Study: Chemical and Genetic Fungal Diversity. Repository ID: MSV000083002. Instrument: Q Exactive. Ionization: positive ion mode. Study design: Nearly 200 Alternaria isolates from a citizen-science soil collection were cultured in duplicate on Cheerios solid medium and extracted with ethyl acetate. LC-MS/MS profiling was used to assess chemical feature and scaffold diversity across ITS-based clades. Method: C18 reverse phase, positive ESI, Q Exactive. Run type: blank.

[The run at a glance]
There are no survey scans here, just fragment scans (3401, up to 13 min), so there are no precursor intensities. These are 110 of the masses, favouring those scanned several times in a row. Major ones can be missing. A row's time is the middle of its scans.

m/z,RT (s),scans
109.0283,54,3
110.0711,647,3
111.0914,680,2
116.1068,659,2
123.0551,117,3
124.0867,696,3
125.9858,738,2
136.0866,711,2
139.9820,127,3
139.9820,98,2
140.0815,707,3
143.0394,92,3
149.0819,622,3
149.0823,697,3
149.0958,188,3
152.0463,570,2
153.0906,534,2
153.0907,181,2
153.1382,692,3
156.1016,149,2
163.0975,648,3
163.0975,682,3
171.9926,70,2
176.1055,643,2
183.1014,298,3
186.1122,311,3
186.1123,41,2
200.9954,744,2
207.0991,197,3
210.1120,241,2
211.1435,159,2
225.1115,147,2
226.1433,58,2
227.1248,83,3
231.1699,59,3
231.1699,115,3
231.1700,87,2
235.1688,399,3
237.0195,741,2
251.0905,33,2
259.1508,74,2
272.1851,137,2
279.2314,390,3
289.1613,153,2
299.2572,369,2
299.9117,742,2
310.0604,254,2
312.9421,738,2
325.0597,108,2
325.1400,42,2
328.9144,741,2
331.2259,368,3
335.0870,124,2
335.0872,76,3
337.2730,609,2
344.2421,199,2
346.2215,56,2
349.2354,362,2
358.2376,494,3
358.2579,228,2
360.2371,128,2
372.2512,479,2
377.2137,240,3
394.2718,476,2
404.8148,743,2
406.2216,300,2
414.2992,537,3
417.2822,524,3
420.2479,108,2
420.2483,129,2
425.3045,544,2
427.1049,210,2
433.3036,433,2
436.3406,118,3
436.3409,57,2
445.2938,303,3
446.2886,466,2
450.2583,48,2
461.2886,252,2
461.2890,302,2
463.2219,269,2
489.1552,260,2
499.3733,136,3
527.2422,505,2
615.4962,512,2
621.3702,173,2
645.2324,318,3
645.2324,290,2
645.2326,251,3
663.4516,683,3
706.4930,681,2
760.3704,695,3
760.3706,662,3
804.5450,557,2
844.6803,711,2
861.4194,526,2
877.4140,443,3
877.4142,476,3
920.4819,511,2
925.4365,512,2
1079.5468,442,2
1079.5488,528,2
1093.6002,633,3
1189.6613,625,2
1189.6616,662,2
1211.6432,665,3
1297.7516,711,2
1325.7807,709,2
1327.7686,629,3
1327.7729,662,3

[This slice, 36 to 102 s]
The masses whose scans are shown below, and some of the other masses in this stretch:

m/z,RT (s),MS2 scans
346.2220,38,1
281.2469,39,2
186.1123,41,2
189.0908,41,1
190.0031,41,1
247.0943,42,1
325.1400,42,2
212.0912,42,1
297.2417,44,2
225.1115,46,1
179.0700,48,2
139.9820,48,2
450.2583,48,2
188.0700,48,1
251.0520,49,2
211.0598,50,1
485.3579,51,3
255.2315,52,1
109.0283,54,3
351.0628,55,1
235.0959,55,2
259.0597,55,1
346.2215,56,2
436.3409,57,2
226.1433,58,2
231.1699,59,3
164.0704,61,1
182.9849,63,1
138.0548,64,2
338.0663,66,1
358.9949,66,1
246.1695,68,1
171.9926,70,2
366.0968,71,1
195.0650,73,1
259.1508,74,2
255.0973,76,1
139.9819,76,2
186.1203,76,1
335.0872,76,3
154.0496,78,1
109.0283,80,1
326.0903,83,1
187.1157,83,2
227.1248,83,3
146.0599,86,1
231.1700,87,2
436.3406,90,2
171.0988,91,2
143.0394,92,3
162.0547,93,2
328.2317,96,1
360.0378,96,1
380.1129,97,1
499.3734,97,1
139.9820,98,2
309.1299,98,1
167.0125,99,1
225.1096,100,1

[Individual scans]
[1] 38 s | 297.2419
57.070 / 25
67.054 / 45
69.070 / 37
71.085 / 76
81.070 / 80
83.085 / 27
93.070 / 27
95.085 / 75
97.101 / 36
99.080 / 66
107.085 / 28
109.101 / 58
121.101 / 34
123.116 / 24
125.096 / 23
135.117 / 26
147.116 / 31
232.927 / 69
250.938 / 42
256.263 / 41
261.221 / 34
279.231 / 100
Composition C18H33O3+; not identified further.
Peak assignments: 279.231 = C18H31O2+ loss of H2O | 261.221 = C18H29O+ loss of 2 H2O | 147.116 = C11H15+ | 135.117 = C10H15+ | 125.096 = C8H13O+ | 123.116 = C9H15+ | 121.101 = C9H13+ | 109.101 = C8H13+ | 107.085 = C8H11+ | 99.080 = C6H11O+ | 97.101 = C7H13+ | 95.085 = C7H11+ | 93.070 = C7H9+ | 83.085 = C6H11+ | 81.070 = C6H9+ | 71.085 = C5H11+ | 69.070 = C5H9+ | 67.054 = C5H7+ | 57.070 = C4H9+

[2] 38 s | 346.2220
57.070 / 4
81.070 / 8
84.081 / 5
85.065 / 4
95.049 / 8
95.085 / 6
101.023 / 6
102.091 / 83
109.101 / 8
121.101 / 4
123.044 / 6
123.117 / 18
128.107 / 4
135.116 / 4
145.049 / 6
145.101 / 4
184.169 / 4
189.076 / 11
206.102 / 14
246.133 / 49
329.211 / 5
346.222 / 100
C17H32NO6+; most likely C17H31NO6 as [M+H]+. No structure assigned.
Peak assignments: 346.222 = C17H32NO6+ (precursor) | 246.133 = C11H20NO5+ | 206.102 = C8H16NO5+ | 189.076 = C8H13O5+ | 184.169 = C11H22NO+ | 145.101 = C11H13+ | 145.049 = C6H9O4+ | 135.116 = C10H15+ | 128.107 = C7H14NO+ | 123.117 = C9H15+ | 123.044 = C7H7O2+ | 121.101 = C9H13+ | 109.101 = C8H13+ | 102.091 = C5H12NO+ | 101.023 = C4H5O3+ | 95.085 = C7H11+ | 95.049 = C6H7O+ | 85.065 = C5H9O+ | 84.081 = C5H10N+ | 81.070 = C6H9+ | 57.070 = C4H9+
Chance of each structure for C17H31NO6 [M+H]+: CC1(C)CC(O)CC(C)(C)N1CCOC(=O)CCC(=O)OCCO (in silico) (0.16) | COC(=O)CC(OCCN1C(C)(C)CC(O)CC1(C)C)C(=O)OC (0.03) | other (0.81)

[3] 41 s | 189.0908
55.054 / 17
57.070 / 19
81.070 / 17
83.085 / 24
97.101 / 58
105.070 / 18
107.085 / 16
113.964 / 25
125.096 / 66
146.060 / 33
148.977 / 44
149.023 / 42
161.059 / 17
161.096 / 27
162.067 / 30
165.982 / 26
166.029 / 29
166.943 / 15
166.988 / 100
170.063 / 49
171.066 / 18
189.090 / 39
Composition C12H13O2+; not identified further. Possibly formed in the source.

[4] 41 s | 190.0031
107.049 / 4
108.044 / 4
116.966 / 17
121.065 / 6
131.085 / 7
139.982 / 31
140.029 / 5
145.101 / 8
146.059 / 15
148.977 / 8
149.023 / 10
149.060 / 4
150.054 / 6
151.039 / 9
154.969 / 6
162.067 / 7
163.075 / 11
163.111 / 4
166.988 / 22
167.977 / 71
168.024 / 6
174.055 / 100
Reads as inorganic or metal-containing ion.

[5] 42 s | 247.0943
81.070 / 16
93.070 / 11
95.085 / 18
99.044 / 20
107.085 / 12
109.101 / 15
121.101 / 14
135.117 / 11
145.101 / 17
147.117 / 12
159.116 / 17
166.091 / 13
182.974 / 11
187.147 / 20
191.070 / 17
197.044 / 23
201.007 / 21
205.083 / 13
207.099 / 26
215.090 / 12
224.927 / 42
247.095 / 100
Best ion formula, uncertain: C12H16NaO4+. Another ion of the same compound would help confirm this.
Peak assignments: 247.095 = C12H16NaO4+ (precursor) | 205.083 = C10H14NaO3+ loss of C2H2O | 191.070 = C11H11O3+ | 145.101 = C11H13+ | 135.117 = C10H15+ | 121.101 = C9H13+ | 109.101 = C8H13+ | 107.085 = C8H11+ | 99.044 = C5H7O2+ | 95.085 = C7H11+ | 93.070 = C7H9+ | 81.070 = C6H9+

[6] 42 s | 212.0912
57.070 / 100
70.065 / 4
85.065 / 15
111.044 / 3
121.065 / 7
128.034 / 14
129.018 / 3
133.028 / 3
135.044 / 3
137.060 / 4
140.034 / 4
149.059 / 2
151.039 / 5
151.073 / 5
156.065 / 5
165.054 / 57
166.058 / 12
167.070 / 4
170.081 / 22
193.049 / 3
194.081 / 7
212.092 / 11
Composition C10H14NO4+; not identified further.
Peak assignments: 212.092 = C10H14NO4+ (precursor) | 194.081 = C10H12NO3+ loss of H2O | 170.081 = C8H12NO3+ loss of C2H2O | 165.054 = C9H9O3+ loss of CH5NO | 156.065 = C7H10NO3+ loss of C3H4O | 151.039 = C8H7O3+ loss of C2H7NO | 128.034 = C5H6NO3+ loss of C5H8O | 121.065 = C8H9O+ loss of C2H5NO3 | 85.065 = C5H9O+ | 57.070 = C4H9+

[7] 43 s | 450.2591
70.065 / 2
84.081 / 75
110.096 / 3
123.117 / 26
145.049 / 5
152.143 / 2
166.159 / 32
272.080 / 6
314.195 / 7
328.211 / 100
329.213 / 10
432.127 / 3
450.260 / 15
Fragments with one fitting formula: 166.159 C11H20N+, 145.049 C6H9O4+, 123.117 C9H15+, 84.081 C5H10N+. Formula candidates: C23H36N3O6+, score 0.45. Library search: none.

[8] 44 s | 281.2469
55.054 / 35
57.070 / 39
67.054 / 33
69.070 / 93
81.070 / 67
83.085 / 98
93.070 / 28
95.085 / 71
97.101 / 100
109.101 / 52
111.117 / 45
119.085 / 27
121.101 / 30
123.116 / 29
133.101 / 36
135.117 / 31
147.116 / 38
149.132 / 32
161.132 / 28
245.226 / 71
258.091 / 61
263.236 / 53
Composition C18H33O2+; not identified further. Class: Fatty Acyls.
Peak assignments: 263.236 = C18H31O+ loss of H2O | 245.226 = C18H29+ loss of 2 H2O | 149.132 = C11H17+ | 147.116 = C11H15+ | 135.117 = C10H15+ | 133.101 = C10H13+ | 123.116 = C9H15+ | 121.101 = C9H13+ | 119.085 = C9H11+ | 111.117 = C8H15+ | 109.101 = C8H13+ | 97.101 = C7H13+ | 95.085 = C7H11+ | 93.070 = C7H9+ | 83.085 = C6H11+ | 81.070 = C6H9+ | 69.070 = C5H9+ | 67.054 = C5H7+ | 57.070 = C4H9+ | 55.054 = C4H7+

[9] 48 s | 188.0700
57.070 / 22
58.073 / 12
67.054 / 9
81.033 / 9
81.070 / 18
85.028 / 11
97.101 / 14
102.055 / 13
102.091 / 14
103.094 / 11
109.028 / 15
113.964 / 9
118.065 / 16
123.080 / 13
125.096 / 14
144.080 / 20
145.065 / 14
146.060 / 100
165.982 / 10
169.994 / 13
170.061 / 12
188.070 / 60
Composition C11H10NO2+; not identified further.
Peak assignments: 188.070 = C11H10NO2+ (precursor) | 146.060 = C9H8NO+ loss of C2H2O | 145.065 = C10H9O+ loss of HNCO | 144.080 = C10H10N+ loss of CO2 | 118.065 = C8H8N+ loss of C3H2O2 | 109.028 = C6H5O2+ loss of C5H5N | 85.028 = C4H5O2+ | 81.033 = C5H5O+ | 67.054 = C5H7+

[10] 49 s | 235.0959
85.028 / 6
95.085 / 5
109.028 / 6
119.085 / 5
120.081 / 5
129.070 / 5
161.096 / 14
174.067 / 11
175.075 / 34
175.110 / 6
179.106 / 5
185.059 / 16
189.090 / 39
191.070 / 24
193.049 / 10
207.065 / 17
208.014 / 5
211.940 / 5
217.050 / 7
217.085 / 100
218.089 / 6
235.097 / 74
C13H15O4+; most likely C13H14O4 as [M+H]+. No structure assigned.
Peak assignments: 235.097 = C13H15O4+ (precursor) | 217.085 = C13H13O3+ loss of H2O | 207.065 = C11H11O4+ loss of C2H4 | 193.049 = C10H9O4+ loss of C3H6 | 191.070 = C11H11O3+ loss of C2H4O | 189.090 = C12H13O2+ loss of CH2O2 | 185.059 = C12H9O2+ | 179.106 = C11H15O2+ loss of C2O2 | 175.075 = C11H11O2+ loss of C2H4O2 | 174.067 = C11H10O2+• | 161.096 = C11H13O+ loss of C2H2O3 | 129.070 = C10H9+ | 119.085 = C9H11+ | 109.028 = C6H5O2+ | 95.085 = C7H11+ | 85.028 = C4H5O2+

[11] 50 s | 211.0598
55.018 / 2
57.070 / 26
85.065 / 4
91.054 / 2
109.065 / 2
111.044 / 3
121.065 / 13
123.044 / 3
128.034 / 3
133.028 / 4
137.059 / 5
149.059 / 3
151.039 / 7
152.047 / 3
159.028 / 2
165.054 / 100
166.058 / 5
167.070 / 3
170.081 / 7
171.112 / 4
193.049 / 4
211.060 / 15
C10H11O5+; most likely C10H10O5 as [M+H]+. No structure assigned.
Peak assignments: 211.060 = C10H11O5+ (precursor) | 193.049 = C10H9O4+ loss of H2O | 165.054 = C9H9O3+ loss of CH2O2 | 151.039 = C8H7O3+ loss of C2H4O2 | 137.059 = C8H9O2+ loss of C2H2O3 | 121.065 = C8H9O+ loss of C2H2O4

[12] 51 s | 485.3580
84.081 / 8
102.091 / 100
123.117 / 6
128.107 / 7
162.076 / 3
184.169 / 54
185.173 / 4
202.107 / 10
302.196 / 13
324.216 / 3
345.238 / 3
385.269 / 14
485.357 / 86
C26H49N2O6+; most likely C26H48N2O6 as [M+H]+. No structure assigned. Class: Piperidines.
Peak assignments: 485.357 = C26H49N2O6+ (precursor) | 385.269 = C20H37N2O5+ | 302.196 = C15H28NO5+ | 202.107 = C9H16NO4+ | 184.169 = C11H22NO+ | 128.107 = C7H14NO+ | 123.117 = C9H15+ | 102.091 = C5H12NO+ | 84.081 = C5H10N+
Chance of each structure for C26H48N2O6 [M+H]+: CC1(C)CC(OC(=O)CCC(=O)OC2CC(C)(C)N(CCO)C(C)(C)C2)CC(C)(C)N1CCO (0.49) | CCON1C(C)(C)CC(OC(=O)CCC(=O)OC2CC(C)(C)N(OCC)C(C)(C)C2)CC1(C)C (0.05) | other (0.46)

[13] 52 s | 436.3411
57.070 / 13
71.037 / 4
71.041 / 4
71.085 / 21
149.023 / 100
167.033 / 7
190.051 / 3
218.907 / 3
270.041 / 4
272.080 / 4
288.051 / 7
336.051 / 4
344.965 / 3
C26H46NO4+; most likely C26H42O4 as [M+NH4]+. No structure assigned. Class: Benzene and substituted derivatives.
Peak assignments: 167.033 = C8H7O4+ | 149.023 = C8H5O3+ | 71.085 = C5H11+ | 57.070 = C4H9+
Chance of each structure for C26H42O4 [M+NH4]+: Dinonyl phthalate, CCCCCCCCCOC(=O)c1ccccc1C(=O)OCCCCCCCCC (0.11) | Octyl decyl phthalate, CCCCCCCCCCOC(=O)c1ccccc1C(=O)OCCCCCCCC (0.05) | 1-O-heptyl 2-O-undecyl benzene-1,2-dicarboxylate, CCCCCCCCCCCOC(=O)c1ccccc1C(=O)OCCCCCCC (0.04) | bis(2-ethylheptyl) benzene-1,2-dicarboxylate, CCCCCC(CC)COC(=O)c1ccccc1C(=O)OCC(CC)CCCCC (0.03) | other (0.77)

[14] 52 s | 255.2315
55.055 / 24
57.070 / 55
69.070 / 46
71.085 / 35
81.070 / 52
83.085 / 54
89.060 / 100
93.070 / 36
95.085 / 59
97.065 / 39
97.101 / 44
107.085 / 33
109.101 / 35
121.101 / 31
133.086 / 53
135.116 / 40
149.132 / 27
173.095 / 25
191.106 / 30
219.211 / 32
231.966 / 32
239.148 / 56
Composition C16H31O2+; not identified further.
Peak assignments: 219.211 = C16H27+ loss of 2 H2O | 135.116 = C10H15+ | 121.101 = C9H13+ | 109.101 = C8H13+ | 107.085 = C8H11+ | 97.101 = C7H13+ | 97.065 = C6H9O+ | 95.085 = C7H11+ | 93.070 = C7H9+ | 83.085 = C6H11+ | 81.070 = C6H9+ | 71.085 = C5H11+ | 69.070 = C5H9+ | 57.070 = C4H9+ | 55.055 = C4H7+

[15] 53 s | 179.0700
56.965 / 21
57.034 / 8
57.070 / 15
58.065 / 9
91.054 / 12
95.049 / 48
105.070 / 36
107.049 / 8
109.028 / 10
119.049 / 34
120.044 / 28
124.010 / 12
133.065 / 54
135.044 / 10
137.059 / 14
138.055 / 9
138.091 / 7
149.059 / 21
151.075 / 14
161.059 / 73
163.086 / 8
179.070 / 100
C10H11O3+; most likely C10H10O3 as [M+H]+. No structure assigned.
Peak assignments: 179.070 = C10H11O3+ (precursor) | 161.059 = C10H9O2+ loss of H2O | 151.075 = C9H11O2+ loss of CO | 149.059 = C9H9O2+ loss of CH2O | 137.059 = C8H9O2+ loss of C2H2O | 135.044 = C8H7O2+ loss of C2H4O | 133.065 = C9H9O+ loss of CH2O2 | 119.049 = C8H7O+ loss of C2H4O2 | 109.028 = C6H5O2+ loss of C4H6O | 107.049 = C7H7O+ loss of C3H4O2 | 105.070 = C8H9+ loss of C2H2O3 | 95.049 = C6H7O+ loss of C4H4O2 | 91.054 = C7H7+ loss of C3H4O3 | 57.034 = C3H5O+

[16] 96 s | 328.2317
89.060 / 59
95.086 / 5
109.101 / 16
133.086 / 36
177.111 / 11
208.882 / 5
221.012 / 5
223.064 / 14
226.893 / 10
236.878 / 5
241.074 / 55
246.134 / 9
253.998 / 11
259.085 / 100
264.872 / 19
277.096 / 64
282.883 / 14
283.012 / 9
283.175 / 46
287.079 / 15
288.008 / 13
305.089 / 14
Best ion formula, uncertain: C14H34NO7+. A better scan would help confirm this. Some main peaks are unassigned, so the spectrum may be mixed.

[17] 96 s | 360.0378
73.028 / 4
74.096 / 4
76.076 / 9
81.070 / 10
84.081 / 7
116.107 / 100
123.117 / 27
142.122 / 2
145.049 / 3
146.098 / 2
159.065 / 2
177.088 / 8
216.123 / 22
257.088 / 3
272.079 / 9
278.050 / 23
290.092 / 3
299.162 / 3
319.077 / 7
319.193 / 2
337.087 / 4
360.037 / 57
Fragments with one fitting formula: 123.117 C9H15+, 116.107 C6H14NO+, 84.081 C5H10N+, 81.070 C6H9+, 76.076 C3H10NO+. No formula scored well. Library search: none.

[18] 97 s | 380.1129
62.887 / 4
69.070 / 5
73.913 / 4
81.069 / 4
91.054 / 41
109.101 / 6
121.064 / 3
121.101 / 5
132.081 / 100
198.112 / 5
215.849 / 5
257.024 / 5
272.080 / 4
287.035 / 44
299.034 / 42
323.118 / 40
Fragments with one fitting formula: 132.081 C9H10N+, 109.101 C8H13+, 91.054 C7H7+, 69.070 C5H9+. Formula candidates: C19H20ClN3NaO2+, score 0.20; C16H23NNaO6S+, score 0.08. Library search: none.

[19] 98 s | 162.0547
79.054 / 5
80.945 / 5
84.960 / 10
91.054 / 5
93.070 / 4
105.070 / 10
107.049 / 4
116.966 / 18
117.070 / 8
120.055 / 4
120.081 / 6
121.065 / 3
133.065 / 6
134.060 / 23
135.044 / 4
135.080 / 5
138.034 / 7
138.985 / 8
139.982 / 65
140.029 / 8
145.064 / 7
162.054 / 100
Best ion formula, uncertain: C9H8NO2+. A better scan would help confirm this.

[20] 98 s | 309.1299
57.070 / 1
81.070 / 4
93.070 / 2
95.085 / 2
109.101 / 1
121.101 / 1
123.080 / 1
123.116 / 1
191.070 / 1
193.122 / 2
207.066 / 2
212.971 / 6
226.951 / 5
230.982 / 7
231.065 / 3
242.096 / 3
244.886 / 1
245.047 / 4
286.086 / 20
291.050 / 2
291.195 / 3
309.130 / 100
Best ion formula, uncertain: C14H22NaO6+. Another ion of the same compound would help confirm this.

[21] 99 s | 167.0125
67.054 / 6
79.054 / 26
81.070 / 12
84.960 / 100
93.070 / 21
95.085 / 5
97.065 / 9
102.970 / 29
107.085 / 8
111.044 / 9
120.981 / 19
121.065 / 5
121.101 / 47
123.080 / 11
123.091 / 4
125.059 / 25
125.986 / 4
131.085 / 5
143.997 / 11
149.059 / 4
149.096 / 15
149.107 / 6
Reads as inorganic or metal-containing ion. A better scan would help confirm this.

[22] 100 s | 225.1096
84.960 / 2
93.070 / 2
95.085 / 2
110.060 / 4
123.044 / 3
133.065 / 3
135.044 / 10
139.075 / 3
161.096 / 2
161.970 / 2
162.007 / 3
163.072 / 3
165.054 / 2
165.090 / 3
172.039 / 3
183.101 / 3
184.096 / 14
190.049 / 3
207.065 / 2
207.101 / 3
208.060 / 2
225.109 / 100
Best ion formula, uncertain: C10H18NaO4+. A better scan would help confirm this.

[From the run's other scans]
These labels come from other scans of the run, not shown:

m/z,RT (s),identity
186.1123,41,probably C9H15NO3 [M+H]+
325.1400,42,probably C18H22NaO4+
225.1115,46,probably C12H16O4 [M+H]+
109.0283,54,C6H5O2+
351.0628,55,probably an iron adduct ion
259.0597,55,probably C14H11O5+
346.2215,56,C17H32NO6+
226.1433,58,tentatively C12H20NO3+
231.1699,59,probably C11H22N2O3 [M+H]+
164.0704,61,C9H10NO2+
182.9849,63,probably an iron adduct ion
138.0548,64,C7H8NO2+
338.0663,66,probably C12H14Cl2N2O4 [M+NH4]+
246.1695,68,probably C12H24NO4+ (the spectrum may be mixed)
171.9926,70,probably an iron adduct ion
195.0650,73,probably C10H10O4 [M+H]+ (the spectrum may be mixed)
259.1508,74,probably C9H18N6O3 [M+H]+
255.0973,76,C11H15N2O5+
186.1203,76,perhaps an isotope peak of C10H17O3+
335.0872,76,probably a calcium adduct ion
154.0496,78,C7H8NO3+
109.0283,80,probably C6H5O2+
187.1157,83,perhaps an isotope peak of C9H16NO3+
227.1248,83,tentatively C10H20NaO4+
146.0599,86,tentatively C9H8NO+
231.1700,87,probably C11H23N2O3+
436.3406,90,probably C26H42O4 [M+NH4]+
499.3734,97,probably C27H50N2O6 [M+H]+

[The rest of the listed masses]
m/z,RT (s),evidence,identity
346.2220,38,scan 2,probably C17H31NO6 [M+H]+
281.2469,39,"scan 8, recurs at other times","C18H33O2+ (perhaps background, or a peak's tail)"
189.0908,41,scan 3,probably C12H13O2+
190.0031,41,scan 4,probably an inorganic or metal-containing ion
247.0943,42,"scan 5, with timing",probably [M+Na]+ of the molecule that gives 225.1115 (C12H16O4)
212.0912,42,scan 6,C10H14NO4+
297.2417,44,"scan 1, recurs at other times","C18H33O3+ (perhaps background, or a peak's tail)"
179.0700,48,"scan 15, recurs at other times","probably C10H10O3 [M+H]+ (perhaps background, or a peak's tail)"
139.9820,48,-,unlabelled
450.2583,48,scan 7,unlabelled
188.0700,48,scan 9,C11H10NO2+
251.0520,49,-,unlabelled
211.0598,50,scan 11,probably C10H10O5 [M+H]+
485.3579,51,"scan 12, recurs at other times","probably C26H48N2O6 [M+H]+ (perhaps background, or a peak's tail)"
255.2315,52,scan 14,C16H31O2+
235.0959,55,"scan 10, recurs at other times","probably C13H14O4 [M+H]+ (perhaps background, or a peak's tail)"
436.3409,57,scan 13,probably C26H42O4 [M+NH4]+
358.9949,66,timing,probably [M+K]+ of the molecule that gives 338.0663 (C12H14Cl2N2O4)
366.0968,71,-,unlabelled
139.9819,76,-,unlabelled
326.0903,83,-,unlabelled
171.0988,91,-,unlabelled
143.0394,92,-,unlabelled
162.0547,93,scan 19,tentatively C9H8NO2+
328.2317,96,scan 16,tentatively C14H34NO7+ (the spectrum may be mixed)
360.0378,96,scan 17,unlabelled
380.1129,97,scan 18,unlabelled
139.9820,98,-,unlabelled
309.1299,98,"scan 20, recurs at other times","tentatively C14H22NaO6+ (perhaps background, or a peak's tail)"
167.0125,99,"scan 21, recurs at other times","probably an inorganic or metal-containing ion (perhaps background, or a peak's tail)"
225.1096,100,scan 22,tentatively C10H18NaO4+

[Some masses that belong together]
- At 46 s, 2 masses probably come from one molecule, C12H16O4: 225.1115 [M+H]+ and 247.0943 [M+Na]+.
- At 66 s, 2 masses probably come from one molecule, C12H14Cl2N2O4: 338.0663 [M+NH4]+ and 358.9949 [M+K]+.